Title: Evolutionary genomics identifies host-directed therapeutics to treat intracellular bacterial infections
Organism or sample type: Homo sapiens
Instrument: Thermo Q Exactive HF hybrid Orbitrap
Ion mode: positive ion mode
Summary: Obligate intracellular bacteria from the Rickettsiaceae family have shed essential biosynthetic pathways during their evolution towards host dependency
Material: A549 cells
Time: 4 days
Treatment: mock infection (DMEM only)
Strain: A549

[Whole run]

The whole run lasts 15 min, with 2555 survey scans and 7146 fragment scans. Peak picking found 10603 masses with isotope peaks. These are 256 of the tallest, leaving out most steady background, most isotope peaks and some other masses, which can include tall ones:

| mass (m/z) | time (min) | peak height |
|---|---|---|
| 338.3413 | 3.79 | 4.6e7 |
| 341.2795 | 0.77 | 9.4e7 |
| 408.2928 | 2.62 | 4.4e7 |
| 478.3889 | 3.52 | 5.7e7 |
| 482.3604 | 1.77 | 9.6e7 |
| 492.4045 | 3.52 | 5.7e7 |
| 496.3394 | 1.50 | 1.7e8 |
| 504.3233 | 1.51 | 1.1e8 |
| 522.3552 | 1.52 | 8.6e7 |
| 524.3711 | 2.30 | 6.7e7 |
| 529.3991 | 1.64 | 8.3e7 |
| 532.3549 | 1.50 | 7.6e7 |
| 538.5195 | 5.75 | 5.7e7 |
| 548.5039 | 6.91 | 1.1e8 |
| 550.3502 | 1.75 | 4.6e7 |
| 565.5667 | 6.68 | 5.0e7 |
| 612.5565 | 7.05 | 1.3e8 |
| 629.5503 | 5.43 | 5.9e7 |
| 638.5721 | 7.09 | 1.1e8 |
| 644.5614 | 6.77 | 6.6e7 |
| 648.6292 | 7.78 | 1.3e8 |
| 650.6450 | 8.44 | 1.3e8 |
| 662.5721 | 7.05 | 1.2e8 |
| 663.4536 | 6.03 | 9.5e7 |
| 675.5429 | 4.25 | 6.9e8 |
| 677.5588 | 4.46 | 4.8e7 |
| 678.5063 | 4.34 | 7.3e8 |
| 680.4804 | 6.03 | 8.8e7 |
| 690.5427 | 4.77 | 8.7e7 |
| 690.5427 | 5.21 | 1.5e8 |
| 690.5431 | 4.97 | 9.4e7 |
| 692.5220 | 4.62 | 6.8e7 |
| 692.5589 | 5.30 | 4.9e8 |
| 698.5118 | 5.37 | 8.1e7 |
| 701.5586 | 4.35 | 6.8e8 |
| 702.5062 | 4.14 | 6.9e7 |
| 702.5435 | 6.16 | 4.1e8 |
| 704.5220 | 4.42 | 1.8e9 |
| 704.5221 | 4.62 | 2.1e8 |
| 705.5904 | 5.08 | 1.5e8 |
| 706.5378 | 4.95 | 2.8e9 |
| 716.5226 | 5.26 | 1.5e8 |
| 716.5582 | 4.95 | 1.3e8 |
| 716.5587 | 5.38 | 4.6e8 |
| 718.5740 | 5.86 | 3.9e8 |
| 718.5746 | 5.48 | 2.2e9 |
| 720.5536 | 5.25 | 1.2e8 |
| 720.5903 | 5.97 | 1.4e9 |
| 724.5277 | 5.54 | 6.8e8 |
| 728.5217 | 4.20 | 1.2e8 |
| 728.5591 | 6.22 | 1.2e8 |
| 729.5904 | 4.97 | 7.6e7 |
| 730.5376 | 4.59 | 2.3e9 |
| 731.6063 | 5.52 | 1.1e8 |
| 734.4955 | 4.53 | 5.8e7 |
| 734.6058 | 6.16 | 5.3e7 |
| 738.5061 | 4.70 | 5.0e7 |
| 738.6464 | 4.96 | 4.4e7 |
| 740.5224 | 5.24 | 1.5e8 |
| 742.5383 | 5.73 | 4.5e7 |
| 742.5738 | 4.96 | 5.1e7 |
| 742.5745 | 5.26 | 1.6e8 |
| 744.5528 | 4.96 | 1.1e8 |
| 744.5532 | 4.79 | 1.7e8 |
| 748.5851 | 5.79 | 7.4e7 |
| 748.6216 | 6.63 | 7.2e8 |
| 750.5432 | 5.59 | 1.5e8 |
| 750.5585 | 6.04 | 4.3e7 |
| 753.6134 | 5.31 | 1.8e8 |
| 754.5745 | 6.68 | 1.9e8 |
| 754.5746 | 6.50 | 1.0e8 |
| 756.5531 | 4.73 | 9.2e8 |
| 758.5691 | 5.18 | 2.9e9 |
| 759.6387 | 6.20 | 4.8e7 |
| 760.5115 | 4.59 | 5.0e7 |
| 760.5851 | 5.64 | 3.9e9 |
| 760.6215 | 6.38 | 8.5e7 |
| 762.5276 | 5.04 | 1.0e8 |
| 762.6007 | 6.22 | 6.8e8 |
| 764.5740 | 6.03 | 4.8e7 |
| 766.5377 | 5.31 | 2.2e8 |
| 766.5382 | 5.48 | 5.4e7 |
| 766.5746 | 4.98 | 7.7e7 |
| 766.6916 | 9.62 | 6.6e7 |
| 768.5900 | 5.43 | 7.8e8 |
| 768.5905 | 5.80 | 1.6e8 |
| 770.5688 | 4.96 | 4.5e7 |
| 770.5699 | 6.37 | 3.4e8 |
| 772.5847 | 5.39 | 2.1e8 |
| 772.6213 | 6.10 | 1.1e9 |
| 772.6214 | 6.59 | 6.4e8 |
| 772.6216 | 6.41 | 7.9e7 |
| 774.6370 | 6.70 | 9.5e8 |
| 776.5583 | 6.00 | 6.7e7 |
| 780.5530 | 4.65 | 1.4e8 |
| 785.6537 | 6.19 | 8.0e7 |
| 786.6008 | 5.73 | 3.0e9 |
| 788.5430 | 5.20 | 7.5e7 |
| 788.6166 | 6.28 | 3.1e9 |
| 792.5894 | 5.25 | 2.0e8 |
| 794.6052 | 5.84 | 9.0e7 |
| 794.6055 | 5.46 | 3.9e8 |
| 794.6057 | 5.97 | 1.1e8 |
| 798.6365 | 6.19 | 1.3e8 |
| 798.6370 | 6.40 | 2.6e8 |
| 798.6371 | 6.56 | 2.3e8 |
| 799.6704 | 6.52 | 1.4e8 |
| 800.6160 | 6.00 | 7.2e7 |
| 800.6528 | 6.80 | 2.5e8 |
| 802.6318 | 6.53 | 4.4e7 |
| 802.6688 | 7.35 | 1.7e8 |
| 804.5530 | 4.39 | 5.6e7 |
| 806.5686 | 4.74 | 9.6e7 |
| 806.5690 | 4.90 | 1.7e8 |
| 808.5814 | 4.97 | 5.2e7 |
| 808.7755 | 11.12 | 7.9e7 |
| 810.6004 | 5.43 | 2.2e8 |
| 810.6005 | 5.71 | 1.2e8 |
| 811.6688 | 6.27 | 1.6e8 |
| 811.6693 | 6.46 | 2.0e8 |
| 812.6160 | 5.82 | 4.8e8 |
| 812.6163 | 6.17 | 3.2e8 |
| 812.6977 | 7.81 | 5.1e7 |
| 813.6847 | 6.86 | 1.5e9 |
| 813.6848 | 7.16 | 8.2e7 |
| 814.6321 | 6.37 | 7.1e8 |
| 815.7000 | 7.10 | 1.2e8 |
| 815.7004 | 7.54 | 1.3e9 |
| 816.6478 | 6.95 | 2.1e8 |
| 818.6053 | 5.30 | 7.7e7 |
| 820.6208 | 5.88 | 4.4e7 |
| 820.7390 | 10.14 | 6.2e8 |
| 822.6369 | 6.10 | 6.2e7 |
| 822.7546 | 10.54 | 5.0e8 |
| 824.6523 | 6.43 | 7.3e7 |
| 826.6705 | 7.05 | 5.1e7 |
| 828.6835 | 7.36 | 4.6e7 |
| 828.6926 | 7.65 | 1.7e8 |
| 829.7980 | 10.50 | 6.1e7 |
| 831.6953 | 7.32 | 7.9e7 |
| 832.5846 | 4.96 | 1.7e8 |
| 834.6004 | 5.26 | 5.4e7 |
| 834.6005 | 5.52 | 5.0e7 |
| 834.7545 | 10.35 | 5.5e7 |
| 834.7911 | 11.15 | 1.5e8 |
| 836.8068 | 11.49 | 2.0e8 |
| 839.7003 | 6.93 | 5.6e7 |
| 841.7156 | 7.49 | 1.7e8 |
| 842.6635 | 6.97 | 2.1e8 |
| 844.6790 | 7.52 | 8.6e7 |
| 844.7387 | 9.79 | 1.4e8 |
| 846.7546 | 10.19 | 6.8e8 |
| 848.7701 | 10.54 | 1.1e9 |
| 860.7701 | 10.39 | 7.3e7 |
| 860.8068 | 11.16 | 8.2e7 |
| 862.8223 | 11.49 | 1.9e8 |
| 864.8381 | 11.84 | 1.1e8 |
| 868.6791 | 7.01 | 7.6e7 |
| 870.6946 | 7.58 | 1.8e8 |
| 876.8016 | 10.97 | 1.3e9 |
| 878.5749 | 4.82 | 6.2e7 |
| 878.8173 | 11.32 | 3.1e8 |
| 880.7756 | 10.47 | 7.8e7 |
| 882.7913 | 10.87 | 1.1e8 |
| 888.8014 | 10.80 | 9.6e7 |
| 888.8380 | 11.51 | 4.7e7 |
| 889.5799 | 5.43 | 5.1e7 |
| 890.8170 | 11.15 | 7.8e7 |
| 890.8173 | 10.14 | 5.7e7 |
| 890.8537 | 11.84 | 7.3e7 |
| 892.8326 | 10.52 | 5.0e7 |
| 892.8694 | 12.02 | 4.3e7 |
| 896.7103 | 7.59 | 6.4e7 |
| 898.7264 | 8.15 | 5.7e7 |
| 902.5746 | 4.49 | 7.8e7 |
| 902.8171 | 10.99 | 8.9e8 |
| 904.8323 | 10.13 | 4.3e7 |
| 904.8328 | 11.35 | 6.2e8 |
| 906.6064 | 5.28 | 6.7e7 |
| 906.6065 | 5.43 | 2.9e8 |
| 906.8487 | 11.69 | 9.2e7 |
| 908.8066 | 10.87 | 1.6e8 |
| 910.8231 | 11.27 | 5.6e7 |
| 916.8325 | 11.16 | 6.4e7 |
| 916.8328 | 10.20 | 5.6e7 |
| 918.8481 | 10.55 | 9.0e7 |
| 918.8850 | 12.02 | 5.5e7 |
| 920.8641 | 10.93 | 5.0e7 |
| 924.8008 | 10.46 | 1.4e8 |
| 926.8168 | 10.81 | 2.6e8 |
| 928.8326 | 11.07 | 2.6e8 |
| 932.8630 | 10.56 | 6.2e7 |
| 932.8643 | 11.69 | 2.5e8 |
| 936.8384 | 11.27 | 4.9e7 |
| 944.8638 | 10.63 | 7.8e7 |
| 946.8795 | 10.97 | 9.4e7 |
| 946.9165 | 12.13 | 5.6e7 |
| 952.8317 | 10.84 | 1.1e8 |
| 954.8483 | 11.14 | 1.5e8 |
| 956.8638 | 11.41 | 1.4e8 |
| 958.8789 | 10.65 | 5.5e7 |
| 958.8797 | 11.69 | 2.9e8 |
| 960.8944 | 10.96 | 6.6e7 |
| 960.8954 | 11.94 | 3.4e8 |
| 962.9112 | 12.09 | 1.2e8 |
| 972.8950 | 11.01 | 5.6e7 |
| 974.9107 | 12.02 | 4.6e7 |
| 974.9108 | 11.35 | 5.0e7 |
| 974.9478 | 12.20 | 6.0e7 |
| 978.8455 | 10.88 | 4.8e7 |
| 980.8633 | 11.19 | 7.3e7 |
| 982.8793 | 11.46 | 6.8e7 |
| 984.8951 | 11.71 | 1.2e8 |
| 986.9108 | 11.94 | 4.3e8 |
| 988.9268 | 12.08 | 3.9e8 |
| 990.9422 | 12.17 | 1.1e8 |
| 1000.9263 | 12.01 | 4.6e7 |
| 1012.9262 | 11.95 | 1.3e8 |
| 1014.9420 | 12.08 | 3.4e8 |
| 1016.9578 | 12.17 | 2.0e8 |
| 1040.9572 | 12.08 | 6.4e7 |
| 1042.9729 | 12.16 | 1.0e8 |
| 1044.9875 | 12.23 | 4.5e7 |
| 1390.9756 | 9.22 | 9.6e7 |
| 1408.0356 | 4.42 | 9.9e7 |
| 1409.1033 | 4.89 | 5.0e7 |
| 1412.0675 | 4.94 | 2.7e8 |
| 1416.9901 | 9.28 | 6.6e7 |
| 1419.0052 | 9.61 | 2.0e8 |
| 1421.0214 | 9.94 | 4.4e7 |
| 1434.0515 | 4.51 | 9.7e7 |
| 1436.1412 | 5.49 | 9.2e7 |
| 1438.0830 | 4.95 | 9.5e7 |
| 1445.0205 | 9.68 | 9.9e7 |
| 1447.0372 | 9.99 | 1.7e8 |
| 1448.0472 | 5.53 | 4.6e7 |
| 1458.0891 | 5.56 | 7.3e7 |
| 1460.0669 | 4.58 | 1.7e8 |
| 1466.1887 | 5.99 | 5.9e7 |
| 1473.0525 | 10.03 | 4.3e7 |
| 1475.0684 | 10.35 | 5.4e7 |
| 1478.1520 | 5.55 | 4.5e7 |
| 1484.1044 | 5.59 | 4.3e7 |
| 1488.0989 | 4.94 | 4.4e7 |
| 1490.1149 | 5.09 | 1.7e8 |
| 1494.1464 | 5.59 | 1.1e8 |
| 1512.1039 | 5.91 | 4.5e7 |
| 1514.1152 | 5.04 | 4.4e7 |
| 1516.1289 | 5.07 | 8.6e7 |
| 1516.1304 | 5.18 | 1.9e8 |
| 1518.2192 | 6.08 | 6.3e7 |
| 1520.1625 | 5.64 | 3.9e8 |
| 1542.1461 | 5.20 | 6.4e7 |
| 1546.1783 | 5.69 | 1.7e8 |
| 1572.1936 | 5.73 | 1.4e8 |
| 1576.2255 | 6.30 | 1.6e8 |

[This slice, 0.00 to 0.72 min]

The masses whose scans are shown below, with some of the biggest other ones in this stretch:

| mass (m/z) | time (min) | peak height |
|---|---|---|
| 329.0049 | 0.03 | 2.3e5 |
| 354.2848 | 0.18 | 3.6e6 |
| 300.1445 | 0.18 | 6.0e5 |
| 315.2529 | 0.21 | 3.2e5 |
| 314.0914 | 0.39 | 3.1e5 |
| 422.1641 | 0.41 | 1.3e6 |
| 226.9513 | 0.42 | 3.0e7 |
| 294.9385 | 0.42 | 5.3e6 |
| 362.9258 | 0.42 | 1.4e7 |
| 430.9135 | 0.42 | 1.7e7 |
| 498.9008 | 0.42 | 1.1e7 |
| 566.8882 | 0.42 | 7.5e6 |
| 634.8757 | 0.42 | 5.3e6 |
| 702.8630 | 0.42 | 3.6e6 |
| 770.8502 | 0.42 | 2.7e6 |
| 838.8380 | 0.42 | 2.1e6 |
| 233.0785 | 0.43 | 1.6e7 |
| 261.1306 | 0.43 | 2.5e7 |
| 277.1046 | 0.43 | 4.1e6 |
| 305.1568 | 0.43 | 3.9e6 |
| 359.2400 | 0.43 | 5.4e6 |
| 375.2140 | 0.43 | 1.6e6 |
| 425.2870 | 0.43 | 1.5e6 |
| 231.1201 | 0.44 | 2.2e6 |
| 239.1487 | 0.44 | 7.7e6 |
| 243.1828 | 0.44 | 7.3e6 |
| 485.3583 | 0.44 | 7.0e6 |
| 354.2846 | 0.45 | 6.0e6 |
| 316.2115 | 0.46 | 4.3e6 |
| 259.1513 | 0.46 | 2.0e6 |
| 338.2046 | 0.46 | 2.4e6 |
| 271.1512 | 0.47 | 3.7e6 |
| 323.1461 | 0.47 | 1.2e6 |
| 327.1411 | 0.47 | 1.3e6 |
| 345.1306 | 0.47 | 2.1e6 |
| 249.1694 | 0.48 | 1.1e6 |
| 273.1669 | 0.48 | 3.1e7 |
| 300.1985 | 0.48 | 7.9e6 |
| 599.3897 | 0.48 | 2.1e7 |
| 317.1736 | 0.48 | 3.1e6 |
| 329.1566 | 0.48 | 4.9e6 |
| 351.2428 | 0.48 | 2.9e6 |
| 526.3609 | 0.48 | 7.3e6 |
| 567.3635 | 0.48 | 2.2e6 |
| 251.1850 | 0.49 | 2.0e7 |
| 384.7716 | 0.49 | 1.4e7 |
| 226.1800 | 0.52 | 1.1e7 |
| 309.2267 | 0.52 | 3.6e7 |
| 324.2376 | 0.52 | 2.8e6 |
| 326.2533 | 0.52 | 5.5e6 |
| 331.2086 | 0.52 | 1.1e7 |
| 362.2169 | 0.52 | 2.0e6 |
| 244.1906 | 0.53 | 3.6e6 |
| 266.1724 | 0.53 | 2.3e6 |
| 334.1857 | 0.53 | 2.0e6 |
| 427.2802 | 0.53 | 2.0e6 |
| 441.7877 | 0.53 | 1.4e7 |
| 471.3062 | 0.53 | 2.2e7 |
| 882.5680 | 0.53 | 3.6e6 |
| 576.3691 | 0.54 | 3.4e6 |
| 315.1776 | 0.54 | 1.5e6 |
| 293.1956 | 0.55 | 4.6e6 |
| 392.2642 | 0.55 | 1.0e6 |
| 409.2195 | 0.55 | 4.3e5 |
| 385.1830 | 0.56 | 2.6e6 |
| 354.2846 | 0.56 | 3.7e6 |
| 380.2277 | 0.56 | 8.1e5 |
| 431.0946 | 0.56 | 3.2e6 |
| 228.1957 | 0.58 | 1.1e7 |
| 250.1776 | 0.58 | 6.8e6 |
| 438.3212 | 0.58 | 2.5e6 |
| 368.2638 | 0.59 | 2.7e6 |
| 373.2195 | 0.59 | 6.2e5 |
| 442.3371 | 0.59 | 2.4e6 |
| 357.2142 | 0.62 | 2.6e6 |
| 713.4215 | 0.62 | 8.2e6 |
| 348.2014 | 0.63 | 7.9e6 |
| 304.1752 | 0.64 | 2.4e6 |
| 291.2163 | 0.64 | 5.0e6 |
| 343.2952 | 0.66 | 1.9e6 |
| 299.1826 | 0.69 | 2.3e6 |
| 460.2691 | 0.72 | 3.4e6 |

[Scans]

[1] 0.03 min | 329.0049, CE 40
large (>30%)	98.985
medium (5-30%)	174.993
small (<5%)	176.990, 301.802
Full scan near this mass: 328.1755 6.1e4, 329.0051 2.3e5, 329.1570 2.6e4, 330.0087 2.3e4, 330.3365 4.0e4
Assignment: Best ion formula, uncertain: C9H19Cl3O4P+. The selected precursor is its M+2 isotope peak.

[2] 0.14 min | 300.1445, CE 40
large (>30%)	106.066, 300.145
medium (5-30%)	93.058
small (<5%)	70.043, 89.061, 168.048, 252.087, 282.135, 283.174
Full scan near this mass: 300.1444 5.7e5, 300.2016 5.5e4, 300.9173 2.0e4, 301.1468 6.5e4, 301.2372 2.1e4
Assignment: C14H22NO6+ fits the precursor's mass; [M+H]+ of C14H21NO6. Structure not assigned.
Peak formulas, by exact mass:
- m/z 300.145 C14H22NO6+ precursor
- m/z 282.135 C14H20NO5+ loss of H2O
- m/z 252.087 C12H14NO5+
- m/z 106.066 C7H8N+
- m/z 93.058 C6H7N+•
- m/z 89.061 C4H9O2+

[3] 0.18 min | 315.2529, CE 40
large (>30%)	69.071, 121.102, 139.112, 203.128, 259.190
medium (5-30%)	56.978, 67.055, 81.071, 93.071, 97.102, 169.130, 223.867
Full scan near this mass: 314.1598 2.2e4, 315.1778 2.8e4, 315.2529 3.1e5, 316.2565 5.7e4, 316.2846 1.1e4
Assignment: Tentative: Dibutyl sebacate (C18H34O4, [M+H]+), C(CCCCCCCC(=O)OCCCC)C(=O)OCCCC, or a close isomer. (Lipids and lipid-like molecules > Fatty Acyls).
Peak formulas, by exact mass:
- m/z 203.128 C10H19O4+
- m/z 139.112 C9H15O+
- m/z 121.102 C9H13+
- m/z 97.102 C7H13+
- m/z 93.071 C7H9+
- m/z 81.071 C6H9+
- m/z 69.071 C5H9+
- m/z 67.055 C5H7+

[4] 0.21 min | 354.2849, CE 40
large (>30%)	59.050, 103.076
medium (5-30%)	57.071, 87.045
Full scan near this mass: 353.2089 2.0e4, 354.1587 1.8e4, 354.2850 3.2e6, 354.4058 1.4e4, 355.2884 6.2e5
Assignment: C17H40NO6+; most likely C17H36O6 as [M+NH4]+. No structure assigned. Estimated probability 0.95. Class: Organooxygen compounds.
Possible structures for C17H36O6 [M+NH4]+ (probability):
- CCCCOCCOCCOCOCCOCCOCCCC 0.38
- not listed 0.62
Peak formulas, by exact mass:
- m/z 103.076 C5H11O2+
- m/z 87.045 C4H7O2+
- m/z 59.050 C3H7O+
- m/z 57.071 C4H9+

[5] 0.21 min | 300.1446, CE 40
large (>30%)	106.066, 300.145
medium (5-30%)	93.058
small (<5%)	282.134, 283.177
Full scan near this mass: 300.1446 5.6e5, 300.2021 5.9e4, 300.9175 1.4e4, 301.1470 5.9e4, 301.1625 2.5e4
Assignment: Best formula C14H21NO6 as [M+H]+; not identified further.
Peak formulas, by exact mass:
- m/z 300.145 C14H22NO6+ precursor
- m/z 282.134 C14H20NO5+ loss of H2O
- m/z 106.066 C7H8N+
- m/z 93.058 C6H7N+•

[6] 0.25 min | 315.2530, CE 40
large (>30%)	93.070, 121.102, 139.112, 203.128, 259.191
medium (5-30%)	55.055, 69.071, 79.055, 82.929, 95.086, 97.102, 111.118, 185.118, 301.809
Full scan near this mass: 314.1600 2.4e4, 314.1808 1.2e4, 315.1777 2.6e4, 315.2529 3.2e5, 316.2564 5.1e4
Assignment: C18H34O4, seen as [M+H]+. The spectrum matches Dibutyl sebacate, CCCCOC(=O)CCCCCCCCC(=O)OCCCC (MSI level 2). A positional isomer or stereoisomer could give the same spectrum. Belongs to Lipids and lipid-like molecules > Fatty Acyls.
Peak formulas, by exact mass:
- m/z 259.191 C14H27O4+ (*OC(=O)CCCCCCCCC(=O)OCCCC)
- m/z 203.128 C10H19O4+
- m/z 185.118 C10H17O3+
- m/z 139.112 C9H15O+
- m/z 121.102 C9H13+
- m/z 111.118 C8H15+
- m/z 97.102 C7H13+
- m/z 95.086 C7H11+
- m/z 93.070 C7H9+
- m/z 79.055 C6H7+
- m/z 69.071 C5H9+
- m/z 55.055 C4H7+

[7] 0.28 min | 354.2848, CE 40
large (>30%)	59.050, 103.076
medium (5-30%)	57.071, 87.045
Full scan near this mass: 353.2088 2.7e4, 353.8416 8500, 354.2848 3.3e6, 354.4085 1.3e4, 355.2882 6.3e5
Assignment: C17H40NO6+; most likely C17H36O6 as [M+NH4]+. No structure assigned. Estimated probability 0.95. Class: Organooxygen compounds.
Possible structures for C17H36O6 [M+NH4]+ (probability):
- CCCCOCCOCCOCOCCOCCOCCCC 0.38
- not listed 0.62
Peak formulas, by exact mass:
- m/z 103.076 C5H11O2+
- m/z 87.045 C4H7O2+
- m/z 59.050 C3H7O+
- m/z 57.071 C4H9+

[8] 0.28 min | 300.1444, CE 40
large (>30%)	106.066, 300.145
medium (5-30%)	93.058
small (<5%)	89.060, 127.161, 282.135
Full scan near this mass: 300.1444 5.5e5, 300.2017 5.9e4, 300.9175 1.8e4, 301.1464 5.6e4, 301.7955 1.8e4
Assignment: Level 4: C14H21NO6 | [M+H]+.
Peak formulas, by exact mass:
- m/z 300.145 C14H22NO6+ precursor
- m/z 282.135 C14H20NO5+ loss of H2O
- m/z 106.066 C7H8N+
- m/z 93.058 C6H7N+•
- m/z 89.060 C4H9O2+

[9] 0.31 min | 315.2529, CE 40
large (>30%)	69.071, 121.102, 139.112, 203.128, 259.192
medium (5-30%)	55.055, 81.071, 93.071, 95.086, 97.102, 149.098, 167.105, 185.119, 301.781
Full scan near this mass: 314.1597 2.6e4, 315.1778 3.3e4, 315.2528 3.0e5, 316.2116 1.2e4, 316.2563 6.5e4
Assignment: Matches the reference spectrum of Dibutyl sebacate. Formula C18H34O4, ion [M+H]+, structure CCCCOC(=O)CCCCCCCCC(=O)OCCCC. No standard was run, so an isomer is possible. Class: Lipids and lipid-like molecules / Fatty Acyls.
Peak formulas, by exact mass:
- m/z 259.192 C14H27O4+ (*OC(=O)CCCCCCCCC(=O)OCCCC)
- m/z 185.119 C10H17O3+
- m/z 149.098 C10H13O+
- m/z 139.112 C9H15O+
- m/z 121.102 C9H13+
- m/z 97.102 C7H13+
- m/z 95.086 C7H11+
- m/z 93.071 C7H9+
- m/z 81.071 C6H9+
- m/z 69.071 C5H9+
- m/z 55.055 C4H7+

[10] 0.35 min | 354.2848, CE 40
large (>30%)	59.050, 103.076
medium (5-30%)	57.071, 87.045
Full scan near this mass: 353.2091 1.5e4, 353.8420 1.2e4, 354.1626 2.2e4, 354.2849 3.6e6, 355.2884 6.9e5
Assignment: C17H40NO6+; most likely C17H36O6 as [M+NH4]+. No structure assigned. Estimated probability 0.95. Class: Organooxygen compounds.
Possible structures for C17H36O6 [M+NH4]+ (probability):
- CCCCOCCOCCOCOCCOCCOCCCC 0.38
- not listed 0.62
Peak formulas, by exact mass:
- m/z 103.076 C5H11O2+
- m/z 87.045 C4H7O2+
- m/z 59.050 C3H7O+
- m/z 57.071 C4H9+

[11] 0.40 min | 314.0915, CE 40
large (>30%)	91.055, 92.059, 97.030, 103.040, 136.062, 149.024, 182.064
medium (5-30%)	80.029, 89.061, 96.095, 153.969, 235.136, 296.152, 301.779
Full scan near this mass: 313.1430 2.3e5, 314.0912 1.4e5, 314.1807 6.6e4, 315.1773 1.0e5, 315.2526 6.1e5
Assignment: Low-mass fragments fit 97.030 C5H5O2+, 91.055 C7H7+, 89.061 C4H9O2+. No formula scored well. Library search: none. The spectrum may be mixed.

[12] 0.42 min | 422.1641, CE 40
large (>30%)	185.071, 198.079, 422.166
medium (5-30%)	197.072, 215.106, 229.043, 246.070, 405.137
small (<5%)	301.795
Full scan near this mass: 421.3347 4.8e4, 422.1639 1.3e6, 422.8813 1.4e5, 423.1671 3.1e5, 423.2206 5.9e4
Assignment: No formula scored well. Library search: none.

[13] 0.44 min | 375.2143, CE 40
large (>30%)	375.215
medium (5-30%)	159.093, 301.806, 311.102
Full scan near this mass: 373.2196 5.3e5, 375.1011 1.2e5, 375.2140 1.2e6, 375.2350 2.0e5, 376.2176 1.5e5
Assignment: Composition C17H36KO6+; not identified further. This ion alone may not settle the call.

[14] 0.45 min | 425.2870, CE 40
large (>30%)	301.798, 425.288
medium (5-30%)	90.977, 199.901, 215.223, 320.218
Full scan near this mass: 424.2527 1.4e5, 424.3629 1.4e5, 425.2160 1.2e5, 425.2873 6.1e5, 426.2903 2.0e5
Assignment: Composition C22H42NaO6+; not identified further. This ion alone may not settle the call.

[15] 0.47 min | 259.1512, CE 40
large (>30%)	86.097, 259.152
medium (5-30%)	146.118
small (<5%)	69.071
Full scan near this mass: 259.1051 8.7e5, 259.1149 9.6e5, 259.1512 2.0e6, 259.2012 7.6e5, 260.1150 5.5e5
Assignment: No formula scored well. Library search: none. The spectrum may be mixed.

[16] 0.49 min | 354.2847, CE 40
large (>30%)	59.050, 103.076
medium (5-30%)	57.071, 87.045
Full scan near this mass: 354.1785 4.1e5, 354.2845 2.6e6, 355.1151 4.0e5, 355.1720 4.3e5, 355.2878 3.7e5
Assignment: C17H40NO6+; most likely C17H36O6 as [M+NH4]+. No structure assigned. Estimated probability 0.95. Class: Organooxygen compounds.
Possible structures for C17H36O6 [M+NH4]+ (probability):
- CCCCOCCOCCOCOCCOCCOCCCC 0.38
- not listed 0.62
Peak formulas, by exact mass:
- m/z 103.076 C5H11O2+
- m/z 87.045 C4H7O2+
- m/z 59.050 C3H7O+
- m/z 57.071 C4H9+

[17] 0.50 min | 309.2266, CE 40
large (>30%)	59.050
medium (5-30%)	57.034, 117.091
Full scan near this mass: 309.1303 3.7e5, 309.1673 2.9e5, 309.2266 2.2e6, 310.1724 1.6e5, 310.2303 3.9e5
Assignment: C15H33O6+; most likely C15H32O6 as [M+H]+. No structure assigned. Estimated probability 1.00. Class: Organooxygen compounds.
Possible structures for C15H32O6 [M+H]+ (probability):
- PPG (5), CC(O)COC(C)COC(C)COC(C)COC(C)CO 0.28
- CC(O)COCC(C)OC(C)COCC(C)OC(C)CO 0.08
- CC(O)COC(C)COCC(C)OCC(C)OCC(C)O 0.04
- OCCCOCCCOCCCOCCCOCCCO 0.03
- not listed 0.57
Peak formulas, by exact mass:
- m/z 117.091 C6H13O2+
- m/z 59.050 C3H7O+
- m/z 57.034 C3H5O+

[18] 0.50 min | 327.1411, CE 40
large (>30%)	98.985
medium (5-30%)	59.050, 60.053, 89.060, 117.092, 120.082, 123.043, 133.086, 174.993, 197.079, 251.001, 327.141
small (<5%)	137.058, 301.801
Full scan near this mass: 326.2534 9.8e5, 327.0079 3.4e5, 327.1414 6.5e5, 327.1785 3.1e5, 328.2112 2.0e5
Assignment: Ranked ion formulas (unconfirmed): C14H24NaO7+ 0.58. The first would be C14H24O7 as [M+Na]+. Under C14H24NaO7+: fragment formulas: 197.079 C8H14NaO4+, 137.058 C6H10NaO2+, 133.086 C6H13O3+, 123.043 C5H8NaO2+, 117.092 C6H13O2+, 89.060 C4H9O2+, 59.050 C3H7O+. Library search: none. The spectrum may be mixed.

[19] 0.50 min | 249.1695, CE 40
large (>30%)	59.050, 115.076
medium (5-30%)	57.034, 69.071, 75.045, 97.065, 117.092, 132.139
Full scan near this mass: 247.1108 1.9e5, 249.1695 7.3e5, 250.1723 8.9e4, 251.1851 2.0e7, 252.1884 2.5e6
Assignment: C12H25O5+; most likely C12H24O5 as [M+H]+. No structure assigned. Estimated probability 0.98. Class: Organooxygen compounds.
Peak formulas, by exact mass:
- m/z 117.092 C6H13O2+
- m/z 115.076 C6H11O2+
- m/z 97.065 C6H9O+
- m/z 75.045 C3H7O2+
- m/z 69.071 C5H9+
- m/z 59.050 C3H7O+
- m/z 57.034 C3H5O+

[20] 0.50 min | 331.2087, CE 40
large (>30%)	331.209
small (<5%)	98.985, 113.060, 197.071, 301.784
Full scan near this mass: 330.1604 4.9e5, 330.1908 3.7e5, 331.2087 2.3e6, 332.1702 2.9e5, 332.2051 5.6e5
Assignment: Appears at about the same time as scan 17, and the two masses fit one molecule, C15H32O6, as [M+H]+ there and [M+Na]+ here. The ion is then C15H32NaO6+.
Peak formulas, by exact mass:
- m/z 331.209 C15H32NaO6+ precursor
- m/z 113.060 C6H9O2+

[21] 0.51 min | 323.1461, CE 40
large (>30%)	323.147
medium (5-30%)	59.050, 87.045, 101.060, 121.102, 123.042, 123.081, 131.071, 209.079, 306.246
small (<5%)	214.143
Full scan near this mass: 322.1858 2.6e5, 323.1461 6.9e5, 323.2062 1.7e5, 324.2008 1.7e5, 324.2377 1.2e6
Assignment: Best ion formula, uncertain: C15H24NaO6+. May be an in-source fragment. Estimated probability 0.64.
Peak formulas, by exact mass:
- m/z 323.147 C15H24NaO6+ precursor
- m/z 131.071 C6H11O3+
- m/z 123.081 C8H11O+
- m/z 123.042 C5H8NaO2+
- m/z 121.102 C9H13+
- m/z 101.060 C5H9O2+
- m/z 87.045 C4H7O2+
- m/z 59.050 C3H7O+

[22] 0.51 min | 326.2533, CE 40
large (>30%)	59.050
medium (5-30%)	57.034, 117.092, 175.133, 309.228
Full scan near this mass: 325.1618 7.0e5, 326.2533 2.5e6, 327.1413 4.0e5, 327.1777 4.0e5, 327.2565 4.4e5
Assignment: Comes out with scan 17, and together they fit one molecule, C15H32O6, as [M+H]+ there and [M+NH4]+ here. [M+NH4]+ of C15H32O6, probably PPG (5), CC(O)COC(C)COC(C)COC(C)COC(C)CO. Estimated probability 0.71. Class: Organooxygen compounds.
Possible structures for C15H32O6 [M+NH4]+ (probability):
- PPG (5), CC(O)COC(C)COC(C)COC(C)COC(C)CO 0.71
- OCCCOCCCOCCCOCCCOCCCO 0.09
- CC(O)COCC(C)OC(C)COCC(C)OC(C)CO 0.03
- not listed 0.17
Peak formulas, by exact mass:
- m/z 175.133 C9H19O3+
- m/z 117.092 C6H13O2+
- m/z 59.050 C3H7O+
- m/z 57.034 C3H5O+

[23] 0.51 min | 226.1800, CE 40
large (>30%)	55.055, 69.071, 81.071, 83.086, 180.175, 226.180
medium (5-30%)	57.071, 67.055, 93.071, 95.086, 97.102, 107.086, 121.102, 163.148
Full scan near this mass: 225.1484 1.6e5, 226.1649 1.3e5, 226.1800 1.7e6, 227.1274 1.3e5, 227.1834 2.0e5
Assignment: Composition C13H24NO2+; not identified further. Estimated probability 1.00.
Peak formulas, by exact mass:
- m/z 226.180 C13H24NO2+ precursor
- m/z 180.175 C12H22N+ loss of CH2O2
- m/z 163.148 C12H19+ loss of CH5NO2
- m/z 121.102 C9H13+
- m/z 107.086 C8H11+
- m/z 97.102 C7H13+
- m/z 95.086 C7H11+
- m/z 93.071 C7H9+
- m/z 83.086 C6H11+
- m/z 81.071 C6H9+
- m/z 69.071 C5H9+
- m/z 67.055 C5H7+
- m/z 57.071 C4H9+
- m/z 55.055 C4H7+

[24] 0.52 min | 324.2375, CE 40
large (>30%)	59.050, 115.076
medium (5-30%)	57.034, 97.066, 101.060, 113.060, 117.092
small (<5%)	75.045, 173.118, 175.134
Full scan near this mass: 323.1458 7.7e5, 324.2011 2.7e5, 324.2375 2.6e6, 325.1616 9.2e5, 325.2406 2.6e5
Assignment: C15H34NO6+; most likely C15H30O6 as [M+NH4]+. No structure assigned. Estimated probability 0.98.
Peak formulas, by exact mass:
- m/z 175.134 C9H19O3+
- m/z 173.118 C9H17O3+
- m/z 117.092 C6H13O2+
- m/z 115.076 C6H11O2+
- m/z 113.060 C6H9O2+
- m/z 101.060 C5H9O2+
- m/z 97.066 C6H9O+
- m/z 75.045 C3H7O2+
- m/z 59.050 C3H7O+
- m/z 57.034 C3H5O+

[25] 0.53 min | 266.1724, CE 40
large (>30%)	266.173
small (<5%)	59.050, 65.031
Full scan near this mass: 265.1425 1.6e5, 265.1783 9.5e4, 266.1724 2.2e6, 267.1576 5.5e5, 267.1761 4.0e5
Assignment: C13H25NNaO3+; most likely C13H25NO3 as [M+Na]+. No structure assigned. Estimated probability 0.92. Class: Fatty Acyls. This ion alone may not settle the call.
Peak formulas, by exact mass:
- m/z 266.173 C13H25NNaO3+ precursor
- m/z 59.050 C3H7O+

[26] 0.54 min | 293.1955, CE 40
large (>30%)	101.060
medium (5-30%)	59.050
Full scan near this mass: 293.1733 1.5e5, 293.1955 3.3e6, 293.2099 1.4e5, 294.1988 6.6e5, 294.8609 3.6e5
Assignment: Composition C14H29O6+; not identified further. Estimated probability 0.99.
Peak formulas, by exact mass:
- m/z 101.060 C5H9O2+
- m/z 59.050 C3H7O+

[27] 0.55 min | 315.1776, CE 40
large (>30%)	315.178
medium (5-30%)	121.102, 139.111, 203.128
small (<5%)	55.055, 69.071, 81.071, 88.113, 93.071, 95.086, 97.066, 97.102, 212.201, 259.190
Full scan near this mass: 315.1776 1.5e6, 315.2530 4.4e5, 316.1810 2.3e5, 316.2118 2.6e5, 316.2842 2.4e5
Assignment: C14H28NaO6+; most likely C14H28O6 as [M+Na]+. No structure assigned. This ion alone may not settle the call. Estimated probability 0.92.
Peak formulas, by exact mass:
- m/z 315.178 C14H28NaO6+ precursor
- m/z 203.128 C10H19O4+
- m/z 121.102 C9H13+
- m/z 97.102 C7H13+
- m/z 97.066 C6H9O+
- m/z 95.086 C7H11+
- m/z 93.071 C7H9+
- m/z 81.071 C6H9+
- m/z 69.071 C5H9+
- m/z 55.055 C4H7+

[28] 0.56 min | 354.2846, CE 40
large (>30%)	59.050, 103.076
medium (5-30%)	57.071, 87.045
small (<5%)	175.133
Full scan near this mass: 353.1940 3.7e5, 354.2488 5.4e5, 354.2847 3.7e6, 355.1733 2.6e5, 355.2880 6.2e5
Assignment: C17H40NO6+; most likely C17H36O6 as [M+NH4]+. No structure assigned. Estimated probability 0.95. Class: Organooxygen compounds.
Possible structures for C17H36O6 [M+NH4]+ (probability):
- CCCCOCCOCCOCOCCOCCOCCCC 0.38
- not listed 0.62
Peak formulas, by exact mass:
- m/z 175.133 C9H19O3+
- m/z 103.076 C5H11O2+
- m/z 87.045 C4H7O2+
- m/z 59.050 C3H7O+
- m/z 57.071 C4H9+

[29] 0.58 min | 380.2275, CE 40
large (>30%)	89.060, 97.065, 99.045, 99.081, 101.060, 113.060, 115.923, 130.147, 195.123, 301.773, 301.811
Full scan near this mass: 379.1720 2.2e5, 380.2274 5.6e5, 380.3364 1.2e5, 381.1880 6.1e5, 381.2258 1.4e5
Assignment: Best ion formula, uncertain: C17H34NO8+. This ion alone may not settle the call. Estimated probability 0.78.
Peak formulas, by exact mass:
- m/z 113.060 C6H9O2+
- m/z 101.060 C5H9O2+
- m/z 99.081 C6H11O+
- m/z 99.045 C5H7O2+
- m/z 97.065 C6H9O+
- m/z 89.060 C4H9O2+

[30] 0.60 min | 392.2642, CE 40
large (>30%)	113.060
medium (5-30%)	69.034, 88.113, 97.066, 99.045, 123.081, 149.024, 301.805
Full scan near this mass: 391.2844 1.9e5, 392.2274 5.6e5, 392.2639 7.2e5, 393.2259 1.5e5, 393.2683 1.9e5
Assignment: Composition C19H38NO7+; not identified further. Estimated probability 0.95.
Peak formulas, by exact mass:
- m/z 149.024 C8H5O3+
- m/z 123.081 C8H11O+
- m/z 113.060 C6H9O2+
- m/z 99.045 C5H7O2+
- m/z 97.066 C6H9O+
- m/z 69.034 C4H5O+

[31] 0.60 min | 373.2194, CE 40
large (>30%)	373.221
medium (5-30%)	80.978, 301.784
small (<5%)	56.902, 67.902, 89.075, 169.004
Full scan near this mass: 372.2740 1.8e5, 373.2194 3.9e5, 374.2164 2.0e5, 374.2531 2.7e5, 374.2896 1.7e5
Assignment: Best ion formula, uncertain: C17H34NaO7+. This ion alone may not settle the call.

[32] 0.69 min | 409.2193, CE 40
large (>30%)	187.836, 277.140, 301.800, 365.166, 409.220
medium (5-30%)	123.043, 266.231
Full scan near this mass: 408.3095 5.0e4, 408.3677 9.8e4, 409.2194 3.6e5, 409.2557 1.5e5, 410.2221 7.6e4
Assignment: Best ion formula, uncertain: C20H34NaO7+. This ion alone may not settle the call.

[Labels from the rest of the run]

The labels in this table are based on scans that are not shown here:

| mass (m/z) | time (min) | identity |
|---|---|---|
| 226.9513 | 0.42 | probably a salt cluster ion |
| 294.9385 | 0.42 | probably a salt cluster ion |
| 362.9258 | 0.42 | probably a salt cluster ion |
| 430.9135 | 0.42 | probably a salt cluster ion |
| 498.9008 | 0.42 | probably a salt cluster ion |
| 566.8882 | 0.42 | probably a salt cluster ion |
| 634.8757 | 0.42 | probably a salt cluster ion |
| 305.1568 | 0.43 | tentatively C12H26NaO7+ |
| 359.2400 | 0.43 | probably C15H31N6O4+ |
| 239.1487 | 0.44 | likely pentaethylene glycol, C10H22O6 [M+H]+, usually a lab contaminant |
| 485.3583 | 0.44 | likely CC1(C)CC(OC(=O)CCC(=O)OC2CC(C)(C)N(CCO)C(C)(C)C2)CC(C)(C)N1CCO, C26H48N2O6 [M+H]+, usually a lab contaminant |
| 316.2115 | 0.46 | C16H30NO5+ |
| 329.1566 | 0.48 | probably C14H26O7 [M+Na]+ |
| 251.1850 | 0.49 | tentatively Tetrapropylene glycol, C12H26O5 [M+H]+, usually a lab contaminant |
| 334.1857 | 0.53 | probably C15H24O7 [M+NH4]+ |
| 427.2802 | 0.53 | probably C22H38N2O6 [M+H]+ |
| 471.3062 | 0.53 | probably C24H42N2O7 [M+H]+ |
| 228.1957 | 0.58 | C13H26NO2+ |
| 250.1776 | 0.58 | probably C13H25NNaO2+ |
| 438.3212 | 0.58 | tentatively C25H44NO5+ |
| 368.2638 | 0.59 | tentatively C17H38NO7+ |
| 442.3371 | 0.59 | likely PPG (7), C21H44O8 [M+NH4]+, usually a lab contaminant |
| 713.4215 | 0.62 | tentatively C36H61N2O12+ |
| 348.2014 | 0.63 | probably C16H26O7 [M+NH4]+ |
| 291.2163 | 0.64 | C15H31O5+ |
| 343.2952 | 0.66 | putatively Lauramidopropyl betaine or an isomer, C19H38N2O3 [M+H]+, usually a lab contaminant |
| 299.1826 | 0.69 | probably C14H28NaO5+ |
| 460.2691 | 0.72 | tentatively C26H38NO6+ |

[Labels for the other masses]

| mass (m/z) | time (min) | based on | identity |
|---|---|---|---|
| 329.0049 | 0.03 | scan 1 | perhaps an isotope peak of C9H19Cl3O4P+ |
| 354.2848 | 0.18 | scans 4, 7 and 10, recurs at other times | probably C17H36O6 [M+NH4]+ (perhaps background, or a peak's tail) |
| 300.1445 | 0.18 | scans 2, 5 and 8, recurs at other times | probably C14H21NO6 [M+H]+ (perhaps background, or a peak's tail) |
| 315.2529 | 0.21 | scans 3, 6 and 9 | putatively Dibutyl sebacate, C18H34O4 [M+H]+, usually a lab contaminant |
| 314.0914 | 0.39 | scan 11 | not assigned |
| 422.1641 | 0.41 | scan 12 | not assigned |
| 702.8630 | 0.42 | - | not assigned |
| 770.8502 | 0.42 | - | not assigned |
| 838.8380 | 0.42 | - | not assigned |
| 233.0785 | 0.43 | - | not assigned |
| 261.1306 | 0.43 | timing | probably [M+Na]+ of the molecule that gives 239.1487 (likely pentaethylene glycol), usually a lab contaminant |
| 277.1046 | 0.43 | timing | probably [M+K]+ of the molecule that gives 239.1487 (likely pentaethylene glycol), usually a lab contaminant |
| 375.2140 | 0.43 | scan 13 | probably C17H36KO6+ |
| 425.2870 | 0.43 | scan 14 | probably C22H42NaO6+ |
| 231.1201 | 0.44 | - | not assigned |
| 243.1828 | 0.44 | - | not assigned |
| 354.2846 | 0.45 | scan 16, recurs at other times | probably C17H36O6 [M+NH4]+ (perhaps background, or a peak's tail) |
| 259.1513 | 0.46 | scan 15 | not assigned |
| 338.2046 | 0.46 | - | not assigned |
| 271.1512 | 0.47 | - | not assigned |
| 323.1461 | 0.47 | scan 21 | tentatively C15H24NaO6+ |
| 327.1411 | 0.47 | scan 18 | not assigned |
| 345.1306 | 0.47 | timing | probably [M+K]+ of the molecule that gives 329.1566 (C14H26O7) |
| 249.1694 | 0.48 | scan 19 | probably C12H24O5 [M+H]+ |
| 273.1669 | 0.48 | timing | probably [M+Na]+ of the molecule that gives 251.1850 (tentatively Tetrapropylene glycol), usually a lab contaminant |
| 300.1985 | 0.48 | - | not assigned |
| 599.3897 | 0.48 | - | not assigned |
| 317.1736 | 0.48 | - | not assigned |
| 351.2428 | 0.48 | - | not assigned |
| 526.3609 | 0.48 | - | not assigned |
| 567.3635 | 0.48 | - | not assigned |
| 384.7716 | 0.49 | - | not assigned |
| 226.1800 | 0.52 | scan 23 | C13H24NO2+ |
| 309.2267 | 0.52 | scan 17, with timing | probably [M+H]+ of the molecule that gives 326.2533 (likely PPG (5)), usually a lab contaminant |
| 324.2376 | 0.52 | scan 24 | probably C15H30O6 [M+NH4]+ |
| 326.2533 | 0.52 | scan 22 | likely PPG (5), C15H32O6 [M+NH4]+, usually a lab contaminant |
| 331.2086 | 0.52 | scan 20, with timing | probably [M+Na]+ of the molecule that gives 326.2533 (likely PPG (5)), usually a lab contaminant |
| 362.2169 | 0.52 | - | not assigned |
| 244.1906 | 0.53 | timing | probably [M+H]+ of the molecule that gives 266.1724 (C13H25NO3) |
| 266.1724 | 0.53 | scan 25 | probably C13H25NO3 [M+Na]+ |
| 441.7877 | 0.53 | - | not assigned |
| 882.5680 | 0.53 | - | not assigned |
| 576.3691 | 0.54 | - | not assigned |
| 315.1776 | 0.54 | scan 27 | probably C14H28O6 [M+Na]+ |
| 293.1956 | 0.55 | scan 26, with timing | probably [M+H]+ of the molecule that gives 315.1776 (C14H28O6) |
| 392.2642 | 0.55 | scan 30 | C19H38NO7+ |
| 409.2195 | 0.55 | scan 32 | tentatively C20H34NaO7+ |
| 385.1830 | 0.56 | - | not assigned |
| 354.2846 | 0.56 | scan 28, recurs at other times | probably C17H36O6 [M+NH4]+ (perhaps background, or a peak's tail) |
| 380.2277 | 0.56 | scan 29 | tentatively C17H34NO8+ |
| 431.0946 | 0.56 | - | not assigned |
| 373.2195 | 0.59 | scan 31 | tentatively C17H34NaO7+ |
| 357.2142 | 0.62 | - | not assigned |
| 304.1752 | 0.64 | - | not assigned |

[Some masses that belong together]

- At 0.44 min, 3 masses probably come from one molecule, likely pentaethylene glycol (C10H22O6), usually a lab contaminant: 239.1487 [M+H]+, 261.1306 [M+Na]+ and 277.1046 [M+K]+.
- At 0.48 min, 2 masses probably come from one molecule, C14H26O7: 329.1566 [M+Na]+ and 345.1306 [M+K]+.
- At 0.49 min, 2 masses probably come from one molecule, tentatively Tetrapropylene glycol (C12H26O5), usually a lab contaminant: 251.1850 [M+H]+ and 273.1669 [M+Na]+.
- At 0.52 min, 3 masses probably come from one molecule, likely PPG (5) (C15H32O6), usually a lab contaminant: 326.2533 [M+NH4]+, 309.2267 [M+H]+ and 331.2086 [M+Na]+.
- At 0.53 min, 2 masses probably come from one molecule, C13H25NO3: 266.1724 [M+Na]+ and 244.1906 [M+H]+.
- At 0.54 min, 2 masses probably come from one molecule, C14H28O6: 315.1776 [M+Na]+ and 293.1956 [M+H]+.